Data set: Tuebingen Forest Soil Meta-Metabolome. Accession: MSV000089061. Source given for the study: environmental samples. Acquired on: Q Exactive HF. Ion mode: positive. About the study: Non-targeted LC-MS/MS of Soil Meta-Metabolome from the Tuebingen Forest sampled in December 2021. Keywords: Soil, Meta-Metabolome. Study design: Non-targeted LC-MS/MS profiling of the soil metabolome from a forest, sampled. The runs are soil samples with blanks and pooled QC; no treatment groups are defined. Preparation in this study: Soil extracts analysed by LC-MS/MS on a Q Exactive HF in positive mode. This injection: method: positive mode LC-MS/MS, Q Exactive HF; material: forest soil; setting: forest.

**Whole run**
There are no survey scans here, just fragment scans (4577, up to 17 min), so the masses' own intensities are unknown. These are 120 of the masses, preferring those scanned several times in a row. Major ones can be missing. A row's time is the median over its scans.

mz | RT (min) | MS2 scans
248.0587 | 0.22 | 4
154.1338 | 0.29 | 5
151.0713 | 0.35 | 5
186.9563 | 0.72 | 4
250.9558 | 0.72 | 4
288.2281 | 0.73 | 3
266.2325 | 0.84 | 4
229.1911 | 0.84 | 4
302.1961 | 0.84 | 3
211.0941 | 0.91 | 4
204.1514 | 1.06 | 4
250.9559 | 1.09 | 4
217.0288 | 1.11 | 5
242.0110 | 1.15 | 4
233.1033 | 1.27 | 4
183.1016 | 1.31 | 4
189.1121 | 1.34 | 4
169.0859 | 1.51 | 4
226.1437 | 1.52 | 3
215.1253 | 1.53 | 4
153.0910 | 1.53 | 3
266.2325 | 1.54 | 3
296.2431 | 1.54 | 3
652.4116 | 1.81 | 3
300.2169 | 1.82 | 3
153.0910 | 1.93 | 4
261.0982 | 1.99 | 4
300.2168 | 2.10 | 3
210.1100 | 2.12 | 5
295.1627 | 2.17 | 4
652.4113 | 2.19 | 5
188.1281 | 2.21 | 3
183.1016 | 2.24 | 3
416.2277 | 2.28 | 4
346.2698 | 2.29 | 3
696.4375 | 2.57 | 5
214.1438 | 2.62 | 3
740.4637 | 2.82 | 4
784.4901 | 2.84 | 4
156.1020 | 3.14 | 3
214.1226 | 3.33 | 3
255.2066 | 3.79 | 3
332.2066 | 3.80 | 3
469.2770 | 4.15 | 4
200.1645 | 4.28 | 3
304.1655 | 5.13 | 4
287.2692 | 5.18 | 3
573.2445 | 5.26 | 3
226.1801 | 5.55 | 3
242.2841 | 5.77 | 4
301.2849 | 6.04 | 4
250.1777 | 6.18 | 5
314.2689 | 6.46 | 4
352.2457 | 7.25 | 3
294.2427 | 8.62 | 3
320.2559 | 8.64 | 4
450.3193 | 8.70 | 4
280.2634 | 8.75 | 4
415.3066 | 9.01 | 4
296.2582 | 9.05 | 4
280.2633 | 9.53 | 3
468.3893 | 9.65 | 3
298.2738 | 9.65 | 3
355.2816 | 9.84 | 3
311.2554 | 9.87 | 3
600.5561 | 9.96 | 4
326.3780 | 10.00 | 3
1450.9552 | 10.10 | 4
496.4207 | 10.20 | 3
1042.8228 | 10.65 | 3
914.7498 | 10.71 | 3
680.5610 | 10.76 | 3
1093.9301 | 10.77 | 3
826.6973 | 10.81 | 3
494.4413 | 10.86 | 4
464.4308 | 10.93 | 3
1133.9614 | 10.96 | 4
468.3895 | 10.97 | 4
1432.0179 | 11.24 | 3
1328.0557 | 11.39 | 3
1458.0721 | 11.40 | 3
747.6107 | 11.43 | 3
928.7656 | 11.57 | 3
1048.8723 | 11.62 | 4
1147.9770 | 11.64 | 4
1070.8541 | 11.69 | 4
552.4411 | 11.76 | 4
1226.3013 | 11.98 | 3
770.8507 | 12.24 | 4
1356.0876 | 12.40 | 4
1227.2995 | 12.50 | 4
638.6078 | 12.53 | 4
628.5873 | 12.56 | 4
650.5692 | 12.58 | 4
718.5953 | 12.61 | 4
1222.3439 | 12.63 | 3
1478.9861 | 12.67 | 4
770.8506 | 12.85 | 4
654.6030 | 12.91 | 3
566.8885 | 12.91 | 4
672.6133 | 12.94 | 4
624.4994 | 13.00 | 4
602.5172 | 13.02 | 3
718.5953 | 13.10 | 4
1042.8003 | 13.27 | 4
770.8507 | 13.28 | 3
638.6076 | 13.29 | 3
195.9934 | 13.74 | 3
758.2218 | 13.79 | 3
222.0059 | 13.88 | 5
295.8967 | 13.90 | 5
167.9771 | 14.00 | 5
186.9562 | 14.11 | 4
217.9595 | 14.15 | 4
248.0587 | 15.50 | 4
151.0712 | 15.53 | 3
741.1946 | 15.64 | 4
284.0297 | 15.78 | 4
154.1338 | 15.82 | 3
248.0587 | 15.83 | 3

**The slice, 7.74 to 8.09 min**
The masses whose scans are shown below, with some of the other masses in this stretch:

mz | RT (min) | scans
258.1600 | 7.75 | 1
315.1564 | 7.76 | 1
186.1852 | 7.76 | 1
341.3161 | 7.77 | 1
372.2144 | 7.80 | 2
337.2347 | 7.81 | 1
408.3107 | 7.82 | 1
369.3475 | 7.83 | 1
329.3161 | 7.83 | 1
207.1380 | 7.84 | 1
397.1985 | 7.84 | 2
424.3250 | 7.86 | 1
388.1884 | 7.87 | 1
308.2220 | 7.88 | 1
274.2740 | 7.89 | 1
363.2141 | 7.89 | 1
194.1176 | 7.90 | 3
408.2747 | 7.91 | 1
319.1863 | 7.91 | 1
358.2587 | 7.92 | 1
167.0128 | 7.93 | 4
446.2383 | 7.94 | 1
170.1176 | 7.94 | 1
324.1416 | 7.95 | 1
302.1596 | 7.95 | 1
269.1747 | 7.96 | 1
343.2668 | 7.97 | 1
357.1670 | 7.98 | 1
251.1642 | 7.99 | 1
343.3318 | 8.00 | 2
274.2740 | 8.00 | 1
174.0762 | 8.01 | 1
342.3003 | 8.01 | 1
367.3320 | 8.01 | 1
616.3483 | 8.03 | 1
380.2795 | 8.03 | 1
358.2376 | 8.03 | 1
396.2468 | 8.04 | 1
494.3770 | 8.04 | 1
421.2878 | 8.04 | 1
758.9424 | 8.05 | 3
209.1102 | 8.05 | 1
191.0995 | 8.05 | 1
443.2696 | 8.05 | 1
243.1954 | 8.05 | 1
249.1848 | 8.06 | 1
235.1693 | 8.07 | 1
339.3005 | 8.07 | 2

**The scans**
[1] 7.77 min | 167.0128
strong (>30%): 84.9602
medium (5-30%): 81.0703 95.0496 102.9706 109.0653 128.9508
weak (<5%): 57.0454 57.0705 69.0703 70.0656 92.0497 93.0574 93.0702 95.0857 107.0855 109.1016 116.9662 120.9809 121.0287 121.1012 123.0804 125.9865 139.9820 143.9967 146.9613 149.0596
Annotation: Likely inorganic or metal-containing ion. This scan alone may not settle the call.

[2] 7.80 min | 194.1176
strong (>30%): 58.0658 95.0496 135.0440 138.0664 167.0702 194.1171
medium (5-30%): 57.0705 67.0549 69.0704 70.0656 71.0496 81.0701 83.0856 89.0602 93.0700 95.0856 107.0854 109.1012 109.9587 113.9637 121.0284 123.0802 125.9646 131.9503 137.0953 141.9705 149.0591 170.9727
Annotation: Likely formula C11H15NO2 ([M+H]+, ion C11H16NO2+).
Assigned peaks:
194.1171 = C11H16NO2+ precursor
135.0440 = C8H7O2+
123.0802 = C8H11O+
121.0284 = C7H5O2+
109.1012 = C8H13+
107.0854 = C8H11+
95.0856 = C7H11+
95.0496 = C6H7O+
93.0700 = C7H9+
83.0856 = C6H11+
81.0701 = C6H9+
71.0496 = C4H7O+
70.0656 = C4H8N+
69.0704 = C5H9+
67.0549 = C5H7+
58.0658 = C3H8N+
57.0705 = C4H9+

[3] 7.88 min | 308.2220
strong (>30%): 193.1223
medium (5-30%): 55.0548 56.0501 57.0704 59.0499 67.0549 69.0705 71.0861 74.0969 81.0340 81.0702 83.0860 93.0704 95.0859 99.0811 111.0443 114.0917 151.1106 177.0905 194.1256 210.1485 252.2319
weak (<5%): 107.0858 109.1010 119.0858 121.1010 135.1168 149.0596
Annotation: Tentative composition C18H30NO3+.
Assigned peaks:
193.1223 = C12H17O2+
149.0596 = C9H9O2+
135.1168 = C10H15+
121.1010 = C9H13+
119.0858 = C9H11+
114.0917 = C6H12NO+
111.0443 = C6H7O2+
109.1010 = C8H13+
99.0811 = C6H11O+
95.0859 = C7H11+
93.0704 = C7H9+
83.0860 = C6H11+
81.0702 = C6H9+
81.0340 = C5H5O+
74.0969 = C4H12N+
71.0861 = C5H11+
69.0705 = C5H9+
67.0549 = C5H7+
59.0499 = C3H7O+
57.0704 = C4H9+
56.0501 = C3H6N+
55.0548 = C4H7+

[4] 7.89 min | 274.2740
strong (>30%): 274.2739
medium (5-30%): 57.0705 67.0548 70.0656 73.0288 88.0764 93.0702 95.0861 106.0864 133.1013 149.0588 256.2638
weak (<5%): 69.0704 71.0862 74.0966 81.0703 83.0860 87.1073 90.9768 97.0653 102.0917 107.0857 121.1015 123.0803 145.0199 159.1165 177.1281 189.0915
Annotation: The ion is C16H36NO2+.
Assigned peaks:
274.2739 = C16H36NO2+ precursor
256.2638 = C16H34NO+
121.1015 = C9H13+
107.0857 = C8H11+
97.0653 = C6H9O+
95.0861 = C7H11+
93.0702 = C7H9+
83.0860 = C6H11+
81.0703 = C6H9+
73.0288 = C3H5O2+
71.0862 = C5H11+
69.0704 = C5H9+
67.0548 = C5H7+
57.0705 = C4H9+

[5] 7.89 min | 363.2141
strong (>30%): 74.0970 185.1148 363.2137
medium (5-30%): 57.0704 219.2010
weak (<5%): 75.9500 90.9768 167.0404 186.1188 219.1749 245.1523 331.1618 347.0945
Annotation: The ion is C19H32NaO5+. Another ion of the same compound would help confirm this.

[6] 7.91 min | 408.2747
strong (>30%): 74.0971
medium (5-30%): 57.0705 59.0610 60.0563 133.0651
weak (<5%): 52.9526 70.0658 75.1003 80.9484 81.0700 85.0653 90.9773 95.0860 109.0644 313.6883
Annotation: Tentative composition C23H38NO5+. This scan alone may not settle the call.
Assigned peaks:
133.0651 = C9H9O+
95.0860 = C7H11+
57.0705 = C4H9+

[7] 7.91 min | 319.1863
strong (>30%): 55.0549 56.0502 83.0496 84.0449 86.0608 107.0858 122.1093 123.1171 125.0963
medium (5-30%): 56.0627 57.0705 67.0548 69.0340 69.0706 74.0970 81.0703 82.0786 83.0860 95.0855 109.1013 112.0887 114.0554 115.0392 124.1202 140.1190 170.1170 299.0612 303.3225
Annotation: Likely formula C14H23NO6 ([M+NH4]+, ion C14H27N2O6+). Another ion of the same compound would help confirm this.
Assigned peaks:
125.0963 = C8H13O+
123.1171 = C9H15+
115.0392 = C5H7O3+
114.0554 = C5H8NO2+
109.1013 = C8H13+
107.0858 = C8H11+
95.0855 = C7H11+
86.0608 = C4H8NO+
84.0449 = C4H6NO+
83.0860 = C6H11+
83.0496 = C5H7O+
81.0703 = C6H9+
74.0970 = C4H12N+
69.0706 = C5H9+
69.0340 = C4H5O+
67.0548 = C5H7+
57.0705 = C4H9+
56.0502 = C3H6N+
55.0549 = C4H7+

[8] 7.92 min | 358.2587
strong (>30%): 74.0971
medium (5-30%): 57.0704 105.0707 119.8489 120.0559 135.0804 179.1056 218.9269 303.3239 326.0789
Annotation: Tentative composition C19H36NO5+.
Assigned peaks:
135.0804 = C9H11O+
105.0707 = C8H9+
74.0971 = C4H12N+
57.0704 = C4H9+

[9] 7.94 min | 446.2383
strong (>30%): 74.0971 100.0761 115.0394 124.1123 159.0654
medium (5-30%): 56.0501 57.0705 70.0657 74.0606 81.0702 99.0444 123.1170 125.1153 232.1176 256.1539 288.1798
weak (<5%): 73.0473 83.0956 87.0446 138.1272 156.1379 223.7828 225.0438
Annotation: The ion is C21H36NO9+.
Assigned peaks:
159.0654 = C7H11O4+
124.1123 = C8H14N+
123.1170 = C9H15+
115.0394 = C5H7O3+
100.0761 = C5H10NO+
99.0444 = C5H7O2+
81.0702 = C6H9+
74.0971 = C4H12N+
74.0606 = C3H8NO+
70.0657 = C4H8N+
57.0705 = C4H9+
56.0501 = C3H6N+

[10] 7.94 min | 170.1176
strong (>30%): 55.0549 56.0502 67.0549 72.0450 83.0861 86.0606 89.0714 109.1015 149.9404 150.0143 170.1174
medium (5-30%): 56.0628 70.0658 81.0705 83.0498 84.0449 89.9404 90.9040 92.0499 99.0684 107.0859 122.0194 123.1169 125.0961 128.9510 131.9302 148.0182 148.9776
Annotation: Likely formula C9H15NO2 ([M+H]+, ion C9H16NO2+).
Assigned peaks:
170.1174 = C9H16NO2+ precursor
125.0961 = C8H13O+
109.1015 = C8H13+
107.0859 = C8H11+
92.0499 = C6H6N+
86.0606 = C4H8NO+
84.0449 = C4H6NO+
83.0861 = C6H11+
83.0498 = C5H7O+
81.0705 = C6H9+
72.0450 = C3H6NO+
70.0658 = C4H8N+
67.0549 = C5H7+
56.0502 = C3H6N+
55.0549 = C4H7+

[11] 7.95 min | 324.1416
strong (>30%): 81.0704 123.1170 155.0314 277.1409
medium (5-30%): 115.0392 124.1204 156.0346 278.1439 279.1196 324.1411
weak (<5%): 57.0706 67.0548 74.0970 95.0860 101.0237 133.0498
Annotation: Comes out with scan 7, and together they fit one molecule, C14H23NO6, as [M+NH4]+ there and [M+Na]+ here. The ion is then C14H23NNaO6+.
Assigned peaks:
324.1411 = C14H23NNaO6+ precursor
155.0314 = C5H8NaO4+
133.0498 = C5H9O4+
123.1170 = C9H15+
115.0392 = C5H7O3+
95.0860 = C7H11+
81.0704 = C6H9+
67.0548 = C5H7+

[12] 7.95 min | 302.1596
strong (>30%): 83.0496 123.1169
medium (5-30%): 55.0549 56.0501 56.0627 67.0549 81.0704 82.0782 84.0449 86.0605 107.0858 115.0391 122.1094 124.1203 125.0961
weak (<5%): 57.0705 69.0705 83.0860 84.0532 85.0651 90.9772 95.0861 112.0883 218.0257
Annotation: Comes out with scan 7, and together they fit one molecule, C14H23NO6, as [M+NH4]+ there and [M+H]+ here. That would make the ion C14H24NO6+.
Assigned peaks:
125.0961 = C8H13O+
123.1169 = C9H15+
115.0391 = C5H7O3+
107.0858 = C8H11+
86.0605 = C4H8NO+
84.0449 = C4H6NO+
83.0496 = C5H7O+
81.0704 = C6H9+
67.0549 = C5H7+
56.0501 = C3H6N+
55.0549 = C4H7+

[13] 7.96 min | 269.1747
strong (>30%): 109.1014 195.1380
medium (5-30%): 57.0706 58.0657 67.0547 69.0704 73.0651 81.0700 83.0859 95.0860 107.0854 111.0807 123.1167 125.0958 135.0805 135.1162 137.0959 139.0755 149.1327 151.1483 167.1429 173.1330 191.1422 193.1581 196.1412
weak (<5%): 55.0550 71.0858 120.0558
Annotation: Likely formula C15H24O4 ([M+H]+, ion C15H25O4+).
Assigned peaks:
195.1380 = C12H19O2+
173.1330 = C13H17+
167.1429 = C11H19O+
151.1483 = C11H19+
149.1327 = C11H17+
139.0755 = C8H11O2+
137.0959 = C9H13O+
135.0805 = C9H11O+
125.0958 = C8H13O+
123.1167 = C9H15+
111.0807 = C7H11O+
109.1014 = C8H13+
107.0854 = C8H11+
95.0860 = C7H11+
83.0859 = C6H11+
81.0700 = C6H9+
73.0651 = C4H9O+
71.0858 = C5H11+
69.0704 = C5H9+
67.0547 = C5H7+
57.0706 = C4H9+
55.0550 = C4H7+

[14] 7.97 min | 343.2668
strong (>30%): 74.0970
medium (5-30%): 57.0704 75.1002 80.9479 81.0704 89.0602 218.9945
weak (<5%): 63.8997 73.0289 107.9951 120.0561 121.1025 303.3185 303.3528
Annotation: Tentative composition C19H36NO4+. The selected precursor is its M+1 isotope peak.

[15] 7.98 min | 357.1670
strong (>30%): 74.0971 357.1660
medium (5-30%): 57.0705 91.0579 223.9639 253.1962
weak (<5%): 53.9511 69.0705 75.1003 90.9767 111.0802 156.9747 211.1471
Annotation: Tentative composition C19H26NaO5+. Another ion of the same compound would help confirm this. Some main peaks are unassigned, so the spectrum may be mixed.

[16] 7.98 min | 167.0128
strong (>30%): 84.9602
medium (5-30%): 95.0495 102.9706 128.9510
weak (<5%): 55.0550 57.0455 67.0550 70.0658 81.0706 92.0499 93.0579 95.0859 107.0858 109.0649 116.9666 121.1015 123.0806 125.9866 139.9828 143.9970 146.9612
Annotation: Likely inorganic or metal-containing ion. This scan alone may not settle the call.

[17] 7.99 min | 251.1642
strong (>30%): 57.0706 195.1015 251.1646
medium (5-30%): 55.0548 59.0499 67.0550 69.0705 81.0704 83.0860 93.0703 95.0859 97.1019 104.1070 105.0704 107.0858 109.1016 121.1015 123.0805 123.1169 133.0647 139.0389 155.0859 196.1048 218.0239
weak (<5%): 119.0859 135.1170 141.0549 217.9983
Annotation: Likely formula C15H22O3 ([M+H]+, ion C15H23O3+).
Possible structures for C15H22O3 [M+H]+ (probability):
3,5-Di-Tert-Butyl-4-Hydroxybenzoic Acid, CC(C)(C)c1cc(C(=O)O)cc(C(C)(C)C)c1O: 0.15
other: 0.85
Assigned peaks:
251.1646 = C15H23O3+ precursor
195.1015 = C11H15O3+
155.0859 = C12H11+
141.0549 = C7H9O3+
139.0389 = C7H7O3+
135.1170 = C10H15+
133.0647 = C9H9O+
123.1169 = C9H15+
123.0805 = C8H11O+
121.1015 = C9H13+
119.0859 = C9H11+
109.1016 = C8H13+
107.0858 = C8H11+
105.0704 = C8H9+
97.1019 = C7H13+
95.0859 = C7H11+
93.0703 = C7H9+
83.0860 = C6H11+
81.0704 = C6H9+
69.0705 = C5H9+
67.0550 = C5H7+
59.0499 = C3H7O+
57.0706 = C4H9+
55.0548 = C4H7+

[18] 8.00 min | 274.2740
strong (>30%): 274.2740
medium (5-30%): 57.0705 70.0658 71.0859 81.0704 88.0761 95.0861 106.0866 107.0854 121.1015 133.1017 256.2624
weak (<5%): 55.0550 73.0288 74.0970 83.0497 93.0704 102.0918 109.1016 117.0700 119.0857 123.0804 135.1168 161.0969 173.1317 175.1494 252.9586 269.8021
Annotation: The ion is C16H36NO2+.
Assigned peaks:
274.2740 = C16H36NO2+ precursor
135.1168 = C10H15+
121.1015 = C9H13+
109.1016 = C8H13+
107.0854 = C8H11+
95.0861 = C7H11+
93.0704 = C7H9+
83.0497 = C5H7O+
81.0704 = C6H9+
73.0288 = C3H5O2+
71.0859 = C5H11+
57.0705 = C4H9+
55.0550 = C4H7+

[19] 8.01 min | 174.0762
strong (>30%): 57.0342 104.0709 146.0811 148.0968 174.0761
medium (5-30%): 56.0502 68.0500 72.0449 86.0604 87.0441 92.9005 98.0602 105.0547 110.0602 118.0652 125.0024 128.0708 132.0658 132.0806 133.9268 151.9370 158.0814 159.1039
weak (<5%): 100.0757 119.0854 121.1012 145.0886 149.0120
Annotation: The ion is C7H12NO4+.
Assigned peaks:
174.0761 = C7H12NO4+ precursor
146.0811 = C6H12NO3+
132.0658 = C5H10NO3+
128.0708 = C6H10NO2+
110.0602 = C6H8NO+
105.0547 = C4H9O3+
104.0709 = C4H10NO2+
100.0757 = C5H10NO+
98.0602 = C5H8NO+
87.0441 = C4H7O2+
86.0604 = C4H8NO+
72.0449 = C3H6NO+
68.0500 = C4H6N+
57.0342 = C3H5O+
56.0502 = C3H6N+

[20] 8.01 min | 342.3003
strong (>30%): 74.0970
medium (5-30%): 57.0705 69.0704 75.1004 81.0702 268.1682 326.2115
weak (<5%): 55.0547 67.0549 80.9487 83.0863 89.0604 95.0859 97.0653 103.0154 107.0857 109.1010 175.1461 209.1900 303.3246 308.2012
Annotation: The ion is C20H40NO3+.
Assigned peaks:
109.1010 = C8H13+
81.0702 = C6H9+
74.0970 = C4H12N+
69.0704 = C5H9+
57.0705 = C4H9+

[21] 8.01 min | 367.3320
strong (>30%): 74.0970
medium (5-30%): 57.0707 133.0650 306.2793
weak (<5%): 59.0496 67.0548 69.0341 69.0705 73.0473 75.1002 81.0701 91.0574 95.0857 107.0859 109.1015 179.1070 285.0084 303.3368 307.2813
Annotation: Tentative composition C22H43N2O2+.
Assigned peaks:
306.2793 = C20H36NO+
133.0650 = C9H9O+
81.0701 = C6H9+
74.0970 = C4H12N+
57.0707 = C4H9+

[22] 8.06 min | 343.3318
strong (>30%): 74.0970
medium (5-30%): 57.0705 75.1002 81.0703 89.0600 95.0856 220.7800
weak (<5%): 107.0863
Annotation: The ion is C20H43N2O2+.
Assigned peaks:
107.0863 = C8H11+
95.0856 = C7H11+
81.0703 = C6H9+
74.0970 = C4H12N+
57.0705 = C4H9+

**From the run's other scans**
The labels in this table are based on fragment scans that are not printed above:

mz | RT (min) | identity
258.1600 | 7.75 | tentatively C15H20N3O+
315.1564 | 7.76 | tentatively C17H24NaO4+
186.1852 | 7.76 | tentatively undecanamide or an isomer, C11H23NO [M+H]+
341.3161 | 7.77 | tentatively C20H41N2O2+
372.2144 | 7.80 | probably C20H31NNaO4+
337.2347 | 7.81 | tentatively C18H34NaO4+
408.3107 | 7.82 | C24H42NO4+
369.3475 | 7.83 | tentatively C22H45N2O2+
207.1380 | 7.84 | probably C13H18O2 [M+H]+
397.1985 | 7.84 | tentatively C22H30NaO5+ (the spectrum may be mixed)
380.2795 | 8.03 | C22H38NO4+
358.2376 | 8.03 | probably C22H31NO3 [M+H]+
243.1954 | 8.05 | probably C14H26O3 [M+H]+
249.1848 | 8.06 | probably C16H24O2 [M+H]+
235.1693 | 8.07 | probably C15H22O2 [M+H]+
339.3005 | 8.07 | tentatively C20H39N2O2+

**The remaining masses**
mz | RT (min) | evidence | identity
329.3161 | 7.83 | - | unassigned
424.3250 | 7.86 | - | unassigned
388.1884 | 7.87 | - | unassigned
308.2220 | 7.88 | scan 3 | tentatively C18H30NO3+
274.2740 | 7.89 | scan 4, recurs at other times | C16H36NO2+ (perhaps background, or a peak's tail)
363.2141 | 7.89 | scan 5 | probably C19H32NaO5+
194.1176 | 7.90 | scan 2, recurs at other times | probably C11H15NO2 [M+H]+ (perhaps background, or a peak's tail)
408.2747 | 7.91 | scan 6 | tentatively C23H38NO5+
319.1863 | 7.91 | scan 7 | probably C14H23NO6 [M+NH4]+
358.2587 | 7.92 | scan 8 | tentatively C19H36NO5+
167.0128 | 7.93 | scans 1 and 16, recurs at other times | probably an inorganic or metal-containing ion (perhaps background, or a peak's tail)
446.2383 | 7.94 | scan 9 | C21H36NO9+
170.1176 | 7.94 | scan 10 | probably C9H15NO2 [M+H]+
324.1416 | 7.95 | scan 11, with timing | probably [M+Na]+ of the molecule that gives 319.1863 (C14H23NO6)
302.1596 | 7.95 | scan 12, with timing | probably [M+H]+ of the molecule that gives 319.1863 (C14H23NO6)
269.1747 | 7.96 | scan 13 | probably C15H24O4 [M+H]+
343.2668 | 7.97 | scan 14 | perhaps an isotope peak of C19H36NO4+
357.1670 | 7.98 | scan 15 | tentatively C19H26NaO5+ (the spectrum may be mixed)
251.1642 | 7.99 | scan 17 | probably C15H22O3 [M+H]+
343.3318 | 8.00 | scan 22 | C20H43N2O2+
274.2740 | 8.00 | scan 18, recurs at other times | C16H36NO2+ (perhaps background, or a peak's tail)
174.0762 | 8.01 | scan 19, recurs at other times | C7H12NO4+ (perhaps background, or a peak's tail)
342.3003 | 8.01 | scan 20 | C20H40NO3+
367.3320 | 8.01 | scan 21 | tentatively C22H43N2O2+
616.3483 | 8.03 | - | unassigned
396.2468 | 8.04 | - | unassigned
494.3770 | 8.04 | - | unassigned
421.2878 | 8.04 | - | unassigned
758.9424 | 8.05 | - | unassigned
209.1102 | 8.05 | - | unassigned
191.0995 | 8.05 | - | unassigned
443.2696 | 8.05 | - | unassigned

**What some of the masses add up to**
- At 7.91 min, 3 masses probably come from one molecule, C14H23NO6: 319.1863 [M+NH4]+, 302.1596 [M+H]+ and 324.1416 [M+Na]+.